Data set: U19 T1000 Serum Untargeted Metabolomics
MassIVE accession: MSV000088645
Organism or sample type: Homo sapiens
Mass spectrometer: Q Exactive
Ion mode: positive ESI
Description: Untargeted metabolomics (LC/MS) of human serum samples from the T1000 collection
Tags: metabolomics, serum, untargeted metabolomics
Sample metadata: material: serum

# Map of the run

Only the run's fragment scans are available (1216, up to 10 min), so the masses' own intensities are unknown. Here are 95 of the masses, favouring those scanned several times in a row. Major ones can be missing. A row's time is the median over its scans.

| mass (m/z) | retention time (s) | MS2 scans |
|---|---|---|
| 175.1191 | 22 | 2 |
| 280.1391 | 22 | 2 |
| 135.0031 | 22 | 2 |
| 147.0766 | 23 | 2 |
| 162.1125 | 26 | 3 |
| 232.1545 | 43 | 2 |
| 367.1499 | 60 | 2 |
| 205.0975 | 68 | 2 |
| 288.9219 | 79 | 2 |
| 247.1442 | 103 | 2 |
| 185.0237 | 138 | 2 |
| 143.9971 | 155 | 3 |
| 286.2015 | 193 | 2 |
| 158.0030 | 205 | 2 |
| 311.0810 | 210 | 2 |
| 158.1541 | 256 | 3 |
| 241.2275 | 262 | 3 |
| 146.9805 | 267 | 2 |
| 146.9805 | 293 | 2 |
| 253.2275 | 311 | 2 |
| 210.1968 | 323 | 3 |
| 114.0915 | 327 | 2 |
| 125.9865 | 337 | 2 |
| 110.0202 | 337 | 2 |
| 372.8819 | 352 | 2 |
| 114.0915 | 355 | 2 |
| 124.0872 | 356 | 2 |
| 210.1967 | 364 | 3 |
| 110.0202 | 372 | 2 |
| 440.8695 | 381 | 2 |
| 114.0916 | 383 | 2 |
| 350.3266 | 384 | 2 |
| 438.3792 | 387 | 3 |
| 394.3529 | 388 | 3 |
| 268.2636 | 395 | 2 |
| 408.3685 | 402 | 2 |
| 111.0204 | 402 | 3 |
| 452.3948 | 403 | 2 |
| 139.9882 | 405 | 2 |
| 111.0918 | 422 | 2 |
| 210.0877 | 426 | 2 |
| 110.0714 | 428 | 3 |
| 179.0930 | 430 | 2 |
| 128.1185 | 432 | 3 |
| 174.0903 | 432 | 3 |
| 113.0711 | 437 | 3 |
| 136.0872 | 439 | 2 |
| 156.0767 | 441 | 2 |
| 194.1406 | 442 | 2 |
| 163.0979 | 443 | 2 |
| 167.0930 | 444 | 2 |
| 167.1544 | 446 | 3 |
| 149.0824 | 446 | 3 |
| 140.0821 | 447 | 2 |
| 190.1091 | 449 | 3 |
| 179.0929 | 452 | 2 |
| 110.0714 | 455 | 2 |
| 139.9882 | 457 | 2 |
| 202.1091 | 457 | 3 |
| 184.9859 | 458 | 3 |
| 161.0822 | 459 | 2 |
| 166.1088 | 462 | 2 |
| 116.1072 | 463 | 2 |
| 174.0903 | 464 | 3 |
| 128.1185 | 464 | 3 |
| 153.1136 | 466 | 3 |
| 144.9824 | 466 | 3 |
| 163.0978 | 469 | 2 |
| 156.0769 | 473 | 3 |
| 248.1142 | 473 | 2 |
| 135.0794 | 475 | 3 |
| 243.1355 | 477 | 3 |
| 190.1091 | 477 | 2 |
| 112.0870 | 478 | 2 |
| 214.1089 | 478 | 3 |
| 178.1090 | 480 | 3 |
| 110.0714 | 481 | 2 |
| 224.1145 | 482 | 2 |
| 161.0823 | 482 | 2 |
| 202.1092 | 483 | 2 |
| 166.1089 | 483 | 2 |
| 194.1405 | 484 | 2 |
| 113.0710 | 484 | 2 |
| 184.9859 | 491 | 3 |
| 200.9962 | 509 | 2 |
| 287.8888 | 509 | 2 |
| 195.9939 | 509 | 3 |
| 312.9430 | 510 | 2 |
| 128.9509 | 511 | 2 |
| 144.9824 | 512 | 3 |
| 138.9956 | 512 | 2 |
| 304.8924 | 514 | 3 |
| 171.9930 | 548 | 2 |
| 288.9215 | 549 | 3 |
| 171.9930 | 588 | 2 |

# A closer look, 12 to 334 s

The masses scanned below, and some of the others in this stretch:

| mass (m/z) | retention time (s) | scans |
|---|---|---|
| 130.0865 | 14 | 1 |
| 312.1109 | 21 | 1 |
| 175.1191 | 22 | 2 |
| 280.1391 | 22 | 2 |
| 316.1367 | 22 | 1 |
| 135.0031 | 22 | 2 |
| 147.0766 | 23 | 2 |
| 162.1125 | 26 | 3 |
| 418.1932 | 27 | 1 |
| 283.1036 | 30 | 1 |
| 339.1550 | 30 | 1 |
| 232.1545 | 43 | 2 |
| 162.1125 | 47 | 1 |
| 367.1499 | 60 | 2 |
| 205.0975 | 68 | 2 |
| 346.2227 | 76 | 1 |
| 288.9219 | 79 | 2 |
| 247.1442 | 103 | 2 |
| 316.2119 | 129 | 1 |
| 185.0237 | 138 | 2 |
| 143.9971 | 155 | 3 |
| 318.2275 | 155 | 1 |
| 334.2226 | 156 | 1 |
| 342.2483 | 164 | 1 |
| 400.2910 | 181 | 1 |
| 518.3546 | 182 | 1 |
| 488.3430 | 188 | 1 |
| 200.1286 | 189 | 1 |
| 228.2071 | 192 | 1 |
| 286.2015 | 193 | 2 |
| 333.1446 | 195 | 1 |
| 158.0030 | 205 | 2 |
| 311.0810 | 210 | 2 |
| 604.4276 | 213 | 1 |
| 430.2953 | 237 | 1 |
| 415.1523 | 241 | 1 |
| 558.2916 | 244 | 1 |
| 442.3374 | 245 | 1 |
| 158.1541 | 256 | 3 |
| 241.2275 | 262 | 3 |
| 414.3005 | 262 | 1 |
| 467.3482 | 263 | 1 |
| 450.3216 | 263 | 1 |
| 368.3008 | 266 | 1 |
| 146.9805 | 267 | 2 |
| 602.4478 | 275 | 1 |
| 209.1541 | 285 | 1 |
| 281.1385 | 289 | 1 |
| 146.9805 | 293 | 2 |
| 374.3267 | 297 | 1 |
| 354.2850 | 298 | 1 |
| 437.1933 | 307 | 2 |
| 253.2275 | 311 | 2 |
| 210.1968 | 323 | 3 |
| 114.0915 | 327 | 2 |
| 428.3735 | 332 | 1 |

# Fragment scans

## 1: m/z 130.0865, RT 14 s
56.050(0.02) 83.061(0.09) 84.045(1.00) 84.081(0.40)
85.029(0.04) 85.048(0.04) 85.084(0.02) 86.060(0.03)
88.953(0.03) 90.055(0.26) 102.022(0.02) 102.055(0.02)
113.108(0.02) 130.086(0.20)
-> C6H12NO2+; most likely C6H11NO2 as [M+H]+. No structure assigned.
Peak assignments:
  84.045: C4H6NO+ (loss of C2H6O)
  84.081: C5H10N+ (loss of CH2O2)
  85.029: C4H5O2+ (loss of C2H7N)
  90.055: C3H8NO2+ (loss of C3H4)
  130.086: precursor
Ranked candidates for C6H11NO2 [M+H]+:
  0.35 Pipecolic acid, O=C(O)C1CCCCN1
  0.07 2-(prop-1-en-2-ylamino)propanoic acid, C=C(C)NC(C)C(=O)O
  0.58 other

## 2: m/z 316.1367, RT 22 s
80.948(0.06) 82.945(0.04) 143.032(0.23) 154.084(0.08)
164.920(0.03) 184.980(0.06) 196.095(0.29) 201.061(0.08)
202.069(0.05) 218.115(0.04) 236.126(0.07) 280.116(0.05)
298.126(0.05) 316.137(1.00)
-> C12H23NNaO7+; most likely C12H23NO7 as [M+Na]+. No structure assigned.
Peak assignments:
  143.032: C4H8NaO4+
  154.084: C6H13NNaO2+
  196.095: C8H15NNaO3+
  202.069: C6H13NNaO5+
  236.126: C11H19NNaO3+ (loss of CH4O4)
  298.126: C12H21NNaO6+ (loss of H2O)
  316.137: precursor
Ranked candidates for C12H23NO7 [M+Na]+:
  0.09 CC(C)CC(NC(C=O)C(O)C(O)C(O)CO)C(=O)O
  0.08 CCC(C)C(NC(C=O)C(O)C(O)C(O)CO)C(=O)O (in silico)
  0.83 other

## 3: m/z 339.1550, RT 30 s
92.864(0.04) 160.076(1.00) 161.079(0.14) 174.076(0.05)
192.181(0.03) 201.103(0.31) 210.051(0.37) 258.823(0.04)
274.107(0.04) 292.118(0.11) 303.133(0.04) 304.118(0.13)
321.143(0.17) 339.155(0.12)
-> C16H23N2O6+; most likely C16H22N2O6 as [M+H]+. No structure assigned.
Peak assignments:
  160.076: C10H10NO+
  174.076: C7H12NO4+
  201.103: C12H13N2O+
  274.107: C15H16NO4+
  292.118: C15H18NO5+ (loss of CH5NO)
  304.118: C16H18NO5+ (loss of H2O + NH3)
  339.155: precursor
Ranked candidates for C16H22N2O6 [M+H]+:
  0.11 Oc1ccc2[nH]cc(CCNCC3(O)OCC(O)C(O)C3O)c2c1
  0.04 OCC1OC(O)C(NCCc2c[nH]c3ccc(O)cc23)C(O)C1O (in silico)
  0.04 OCC1OC(NCCc2c[nH]c3ccc(O)cc23)C(O)C(O)C1O (in silico)
  0.81 other

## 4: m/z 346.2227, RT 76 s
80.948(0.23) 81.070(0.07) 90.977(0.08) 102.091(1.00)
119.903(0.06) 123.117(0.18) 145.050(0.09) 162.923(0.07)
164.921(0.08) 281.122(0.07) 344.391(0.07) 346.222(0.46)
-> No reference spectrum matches. Formula candidates: C17H32NO6+, score 0.40. Fragments with one fitting formula: 145.050 C6H9O4+, 123.117 C9H15+, 102.091 C5H12NO+, 81.070 C6H9+.

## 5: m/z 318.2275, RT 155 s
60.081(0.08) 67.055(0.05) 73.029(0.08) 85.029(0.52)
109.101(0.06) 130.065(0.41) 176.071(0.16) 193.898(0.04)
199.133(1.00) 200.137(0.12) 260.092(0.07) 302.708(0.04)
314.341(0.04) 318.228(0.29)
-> acylcarnitine; CAR 9:0;O; C16H31NO5; [M+H]+. Only the carbons, unsaturation and extra oxygens of the chain are known.
Peak assignments:
  60.081: C3H10N+
  67.055: C5H7+
  73.029: C3H5O2+
  85.029: C4H5O2+
  109.101: C8H13+
  130.065: C9H8N+
  199.133: C11H19O3+
  318.228: precursor

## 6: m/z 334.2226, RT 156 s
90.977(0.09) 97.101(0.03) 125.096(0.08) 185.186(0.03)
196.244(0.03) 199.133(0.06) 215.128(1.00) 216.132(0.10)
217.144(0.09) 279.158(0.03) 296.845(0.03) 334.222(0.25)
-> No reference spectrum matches. Formula candidates: C16H32NO6+, score 0.68. Assuming C16H32NO6+: peaks explained: 217.144 C11H21O4+, 215.128 C11H19O4+, 199.133 C11H19O3+, 125.096 C8H13O+.

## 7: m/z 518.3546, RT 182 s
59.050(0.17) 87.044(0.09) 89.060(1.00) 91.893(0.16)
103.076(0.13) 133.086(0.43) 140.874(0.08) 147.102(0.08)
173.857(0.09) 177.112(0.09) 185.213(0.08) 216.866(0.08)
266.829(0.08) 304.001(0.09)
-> C23H52NO11+; most likely C23H48O11 as [M+NH4]+. No structure assigned. A better scan would help confirm this.
Peak assignments:
  59.050: C3H7O+
  87.044: C4H7O2+
  89.060: C4H9O2+
  103.076: C5H11O2+
  133.086: C6H13O3+
  147.102: C7H15O3+
  177.112: C8H17O4+
Ranked candidates for C23H48O11 [M+NH4]+:
  0.12 CC(C)OCCOCCOCCOCCOCCOCCOCCOCCOCCOCCO
  0.10 CCOCCOCCOCCOCCOCCOCCOCCOCCOCCOCCOC
  0.04 CCCOCCOCCOCCOCCOCCOCCOCCOCCOCCOCCO
  0.74 other

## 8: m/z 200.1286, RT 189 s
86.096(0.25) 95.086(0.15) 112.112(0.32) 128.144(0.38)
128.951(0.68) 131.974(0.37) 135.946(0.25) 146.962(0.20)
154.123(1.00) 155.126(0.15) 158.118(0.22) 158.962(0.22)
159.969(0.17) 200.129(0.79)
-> C10H18NO3+; most likely C10H17NO3 as [M+H]+. No structure assigned.
Peak assignments:
  86.096: C5H12N+
  95.086: C7H11+
  112.112: C7H14N+ (loss of C3H4O3)
  128.144: C8H18N+ (loss of C2O3)
  154.123: C9H16NO+ (loss of CH2O2)
  158.118: C8H16NO2+ (loss of C2H2O)
  200.129: precursor

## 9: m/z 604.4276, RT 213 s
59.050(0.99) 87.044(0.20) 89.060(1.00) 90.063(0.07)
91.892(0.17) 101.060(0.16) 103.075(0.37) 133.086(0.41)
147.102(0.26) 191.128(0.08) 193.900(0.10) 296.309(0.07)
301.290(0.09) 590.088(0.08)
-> C28H62NO12+; most likely C28H58O12 as [M+NH4]+. No structure assigned.
Peak assignments:
  59.050: C3H7O+
  87.044: C4H7O2+
  89.060: C4H9O2+
  101.060: C5H9O2+
  103.075: C5H11O2+
  133.086: C6H13O3+
  147.102: C7H15O3+
  191.128: C9H19O4+

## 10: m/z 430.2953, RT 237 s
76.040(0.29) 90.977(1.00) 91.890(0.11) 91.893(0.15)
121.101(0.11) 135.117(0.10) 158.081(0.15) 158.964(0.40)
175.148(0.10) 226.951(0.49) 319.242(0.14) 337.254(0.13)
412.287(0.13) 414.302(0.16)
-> Ion formula probably C26H40NO4+. This ion alone may not settle the call. Much of the strong signal is not assigned to this ion.

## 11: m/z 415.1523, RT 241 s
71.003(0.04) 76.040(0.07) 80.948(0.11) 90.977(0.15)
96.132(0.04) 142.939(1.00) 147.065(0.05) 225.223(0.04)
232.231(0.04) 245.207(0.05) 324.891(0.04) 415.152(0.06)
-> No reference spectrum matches. No formula scored well. Fragments with one fitting formula: 147.065 C6H11O4+, 76.040 C2H6NO2+.

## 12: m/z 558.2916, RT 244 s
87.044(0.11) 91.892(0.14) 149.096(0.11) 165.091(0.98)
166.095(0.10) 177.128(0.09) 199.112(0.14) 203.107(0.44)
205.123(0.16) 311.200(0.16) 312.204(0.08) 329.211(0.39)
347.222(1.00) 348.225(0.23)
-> C27H44NO11+; most likely C27H40O11 as [M+NH4]+. No structure assigned.
Peak assignments:
  87.044: C4H7O2+
  149.096: C10H13O+
  165.091: C10H13O2+
  177.128: C12H17O+
  199.112: C14H15O+
  203.107: C13H15O2+
  205.123: C13H17O2+
  329.211: C21H29O3+
  347.222: C21H31O4+

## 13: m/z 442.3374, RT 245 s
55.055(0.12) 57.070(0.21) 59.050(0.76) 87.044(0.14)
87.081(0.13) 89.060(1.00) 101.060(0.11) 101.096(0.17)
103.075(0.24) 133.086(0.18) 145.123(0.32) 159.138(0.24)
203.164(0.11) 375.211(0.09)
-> C21H48NO8+; most likely C21H44O8 as [M+NH4]+. No structure assigned.
Peak assignments:
  55.055: C4H7+
  57.070: C4H9+
  59.050: C3H7O+
  87.044: C4H7O2+
  87.081: C5H11O+
  89.060: C4H9O2+
  101.060: C5H9O2+
  101.096: C6H13O+
  103.075: C5H11O2+
  133.086: C6H13O3+
  145.123: C8H17O2+
  159.138: C9H19O2+
  203.164: C11H23O3+
Ranked candidates for C21H44O8 [M+NH4]+:
  0.07 CCCCOCCOCCOCCOCCOCCOCCOCCOCCC (in silico)
  0.05 CCCCOCCOCCOCCOCCOCCOCCOCCOC(C)C
  0.88 other

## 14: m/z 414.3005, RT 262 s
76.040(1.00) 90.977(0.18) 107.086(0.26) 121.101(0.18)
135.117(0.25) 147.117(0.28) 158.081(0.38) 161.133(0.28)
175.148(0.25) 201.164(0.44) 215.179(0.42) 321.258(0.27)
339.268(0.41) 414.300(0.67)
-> Composition C26H40NO3+; not identified further. May be an in-source fragment.
Peak assignments:
  76.040: C2H6NO2+
  107.086: C8H11+
  121.101: C9H13+
  135.117: C10H15+
  147.117: C11H15+
  158.081: C7H12NO3+
  161.133: C12H17+
  175.148: C13H19+
  201.164: C15H21+
  215.179: C16H23+
  321.258: C24H33+ (loss of C2H7NO3)
  339.268: C24H35O+ (loss of C2H5NO2)
  414.300: precursor

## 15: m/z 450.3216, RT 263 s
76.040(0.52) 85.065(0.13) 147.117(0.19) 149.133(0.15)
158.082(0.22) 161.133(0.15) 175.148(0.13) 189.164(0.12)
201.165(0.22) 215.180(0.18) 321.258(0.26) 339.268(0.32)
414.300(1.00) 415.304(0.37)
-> [M+H]+ of C26H43NO5: Glycoursodeoxycholic acid, CC(CCC(=O)NCC(=O)O)C1CCC2C3C(O)CC4CC(O)CCC4(C)C3CCC12C, or an isomer much like it.
Peak assignments:
  76.040: C2H6NO2+
  85.065: C5H9O+
  147.117: C11H15+
  149.133: C11H17+
  158.082: C7H12NO3+
  161.133: C12H17+
  175.148: C13H19+
  189.164: C14H21+
  201.165: C15H21+
  215.180: C16H23+
  321.258: C24H33+
  339.268: C24H35O+
  414.300: C26H40NO3+ (loss of 2 H2O)
Ranked candidates for C26H43NO5 [M+H]+:
  0.39 Glycoursodeoxycholic acid, CC(CCC(=O)NCC(=O)O)C1CCC2C3C(O)CC4CC(O)CCC4(C)C3CCC12C
  0.06 glycodeoxycholic acid, CC(CCC(=O)NCC(=O)O)C1CCC2C3CCC4CC(O)CCC4(C)C3CC(O)C12C
  0.05 Glycohyodeoxycholic acid, CC(CCC(=O)NCC(=O)O)C1CCC2C3CC(O)C4CC(O)CCC4(C)C3CCC12C
  0.50 other

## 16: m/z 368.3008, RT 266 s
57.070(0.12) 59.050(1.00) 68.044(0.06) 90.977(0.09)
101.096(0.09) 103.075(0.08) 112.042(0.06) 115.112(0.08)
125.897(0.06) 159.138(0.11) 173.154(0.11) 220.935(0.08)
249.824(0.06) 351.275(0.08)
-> C18H42NO6+; most likely C18H38O6 as [M+NH4]+. No structure assigned. Likely class: Organooxygen compounds.
Peak assignments:
  57.070: C4H9+
  59.050: C3H7O+
  101.096: C6H13O+
  103.075: C5H11O2+
  115.112: C7H15O+
  159.138: C9H19O2+
  173.154: C10H21O2+
  351.275: C18H39O6+ (loss of NH3)

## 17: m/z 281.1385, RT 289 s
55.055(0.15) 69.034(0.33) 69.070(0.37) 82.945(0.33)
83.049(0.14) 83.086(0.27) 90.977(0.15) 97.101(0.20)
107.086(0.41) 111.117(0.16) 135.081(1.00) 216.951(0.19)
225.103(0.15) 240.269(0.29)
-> Composition C15H21O5+; not identified further.
Peak assignments:
  55.055: C4H7+
  69.034: C4H5O+
  69.070: C5H9+
  83.049: C5H7O+
  83.086: C6H11+
  97.101: C7H13+
  107.086: C8H11+
  111.117: C8H15+
  135.081: C9H11O+

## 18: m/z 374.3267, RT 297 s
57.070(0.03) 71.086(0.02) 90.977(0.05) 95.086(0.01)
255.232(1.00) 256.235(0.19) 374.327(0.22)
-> [M]+ of C21H44NO4; a weak lead is bis(2-hydroxyethyl)-methyl-(2-tetradecanoyloxyethyl)azanium, CCCCCCCCCCCCCC(=O)OCC[N+](C)(CCO)CCO or something close to it.
Peak assignments:
  255.232: C16H31O2+
  374.327: precursor

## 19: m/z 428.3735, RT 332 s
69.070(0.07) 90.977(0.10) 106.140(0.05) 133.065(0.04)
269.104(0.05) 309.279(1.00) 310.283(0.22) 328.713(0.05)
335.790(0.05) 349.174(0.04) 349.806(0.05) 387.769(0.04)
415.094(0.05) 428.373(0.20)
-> [M]+ of C25H50NO4; a weak lead is CCCCCCCCC=CCCCCCCCC(=O)OCC[N+](C)(CCO)CCO or something close to it. A better scan would help confirm this.
Peak assignments:
  69.070: C5H9+
  133.065: C9H9O+
  309.279: C20H37O2+
  428.373: precursor

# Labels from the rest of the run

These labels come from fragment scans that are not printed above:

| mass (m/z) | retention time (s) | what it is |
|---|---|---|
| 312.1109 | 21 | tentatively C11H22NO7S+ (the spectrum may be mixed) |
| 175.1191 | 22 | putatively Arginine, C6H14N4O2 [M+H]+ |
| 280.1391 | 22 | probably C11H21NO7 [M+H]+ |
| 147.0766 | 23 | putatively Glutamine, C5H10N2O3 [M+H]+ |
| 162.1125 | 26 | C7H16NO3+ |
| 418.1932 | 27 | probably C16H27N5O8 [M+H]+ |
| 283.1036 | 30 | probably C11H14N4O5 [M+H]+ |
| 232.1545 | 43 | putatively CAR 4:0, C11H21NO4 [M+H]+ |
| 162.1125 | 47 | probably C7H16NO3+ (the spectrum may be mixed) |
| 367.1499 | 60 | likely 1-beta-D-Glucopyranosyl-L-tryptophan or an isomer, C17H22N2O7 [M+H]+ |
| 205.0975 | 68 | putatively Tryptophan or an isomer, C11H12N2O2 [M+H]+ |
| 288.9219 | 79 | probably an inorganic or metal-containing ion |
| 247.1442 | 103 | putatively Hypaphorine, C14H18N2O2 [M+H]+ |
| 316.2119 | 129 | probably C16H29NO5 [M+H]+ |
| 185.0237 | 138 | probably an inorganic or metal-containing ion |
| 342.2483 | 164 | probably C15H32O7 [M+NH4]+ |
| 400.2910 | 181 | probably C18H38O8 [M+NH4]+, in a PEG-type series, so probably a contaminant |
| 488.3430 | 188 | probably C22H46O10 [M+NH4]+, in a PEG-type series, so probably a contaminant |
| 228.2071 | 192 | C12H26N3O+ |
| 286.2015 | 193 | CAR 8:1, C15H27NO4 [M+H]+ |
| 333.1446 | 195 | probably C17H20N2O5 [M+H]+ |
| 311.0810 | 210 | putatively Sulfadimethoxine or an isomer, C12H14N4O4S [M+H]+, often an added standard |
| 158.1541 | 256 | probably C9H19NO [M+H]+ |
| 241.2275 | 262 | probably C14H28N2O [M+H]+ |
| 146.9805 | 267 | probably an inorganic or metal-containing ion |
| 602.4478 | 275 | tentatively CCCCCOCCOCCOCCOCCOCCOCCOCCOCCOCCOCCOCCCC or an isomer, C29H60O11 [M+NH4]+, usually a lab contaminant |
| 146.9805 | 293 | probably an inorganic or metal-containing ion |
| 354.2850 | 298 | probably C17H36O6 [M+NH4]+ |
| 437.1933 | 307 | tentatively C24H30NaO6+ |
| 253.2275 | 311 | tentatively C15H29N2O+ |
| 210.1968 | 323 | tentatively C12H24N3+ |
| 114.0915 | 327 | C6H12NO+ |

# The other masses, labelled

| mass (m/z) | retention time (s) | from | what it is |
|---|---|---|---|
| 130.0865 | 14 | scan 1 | probably C6H11NO2 [M+H]+ |
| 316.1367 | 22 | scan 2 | probably C12H23NO7 [M+Na]+ |
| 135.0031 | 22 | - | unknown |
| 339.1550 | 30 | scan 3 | probably C16H22N2O6 [M+H]+ |
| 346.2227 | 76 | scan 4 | unknown |
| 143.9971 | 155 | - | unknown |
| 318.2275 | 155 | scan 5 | CAR 9:0;O, C16H31NO5 [M+H]+ |
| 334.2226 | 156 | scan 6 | unknown |
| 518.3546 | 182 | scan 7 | probably C23H48O11 [M+NH4]+ |
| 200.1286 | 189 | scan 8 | probably C10H17NO3 [M+H]+ |
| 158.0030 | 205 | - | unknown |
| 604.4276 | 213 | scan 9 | probably C28H58O12 [M+NH4]+ |
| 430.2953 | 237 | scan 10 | tentatively C26H40NO4+ (the spectrum may be mixed) |
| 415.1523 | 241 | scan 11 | unknown |
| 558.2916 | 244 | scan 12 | probably C27H40O11 [M+NH4]+ |
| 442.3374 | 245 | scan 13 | probably C21H44O8 [M+NH4]+ |
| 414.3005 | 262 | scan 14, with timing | probably [M+H-2H2O]+ of the molecule that gives 450.3216 (Glycoursodeoxycholic acid or an isomer) |
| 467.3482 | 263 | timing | probably [M+NH4]+ of the molecule that gives 450.3216 (Glycoursodeoxycholic acid or an isomer) |
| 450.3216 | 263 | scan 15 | Glycoursodeoxycholic acid or an isomer, C26H43NO5 [M+H]+ |
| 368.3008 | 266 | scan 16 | probably C18H38O6 [M+NH4]+, in a PEG-type series, so probably a contaminant |
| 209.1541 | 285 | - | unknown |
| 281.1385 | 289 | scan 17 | C15H21O5+ |
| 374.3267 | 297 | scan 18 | tentatively bis(2-hydroxyethyl)-methyl-(2-tetradecanoyloxyethyl)azanium or an isomer, C21H44NO4 [M]+, usually a lab contaminant |
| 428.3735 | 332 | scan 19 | tentatively CCCCCCCCC=CCCCCCCCC(=O)OCC[N+](C)(CCO)CCO or an isomer, C25H50NO4 [M]+, usually a lab contaminant |

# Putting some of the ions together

- At 263 s, 3 masses probably come from one molecule, Glycoursodeoxycholic acid or an isomer (C26H43NO5): 450.3216 [M+H]+, 467.3482 [M+NH4]+ and 414.3005 [M+H-2H2O]+.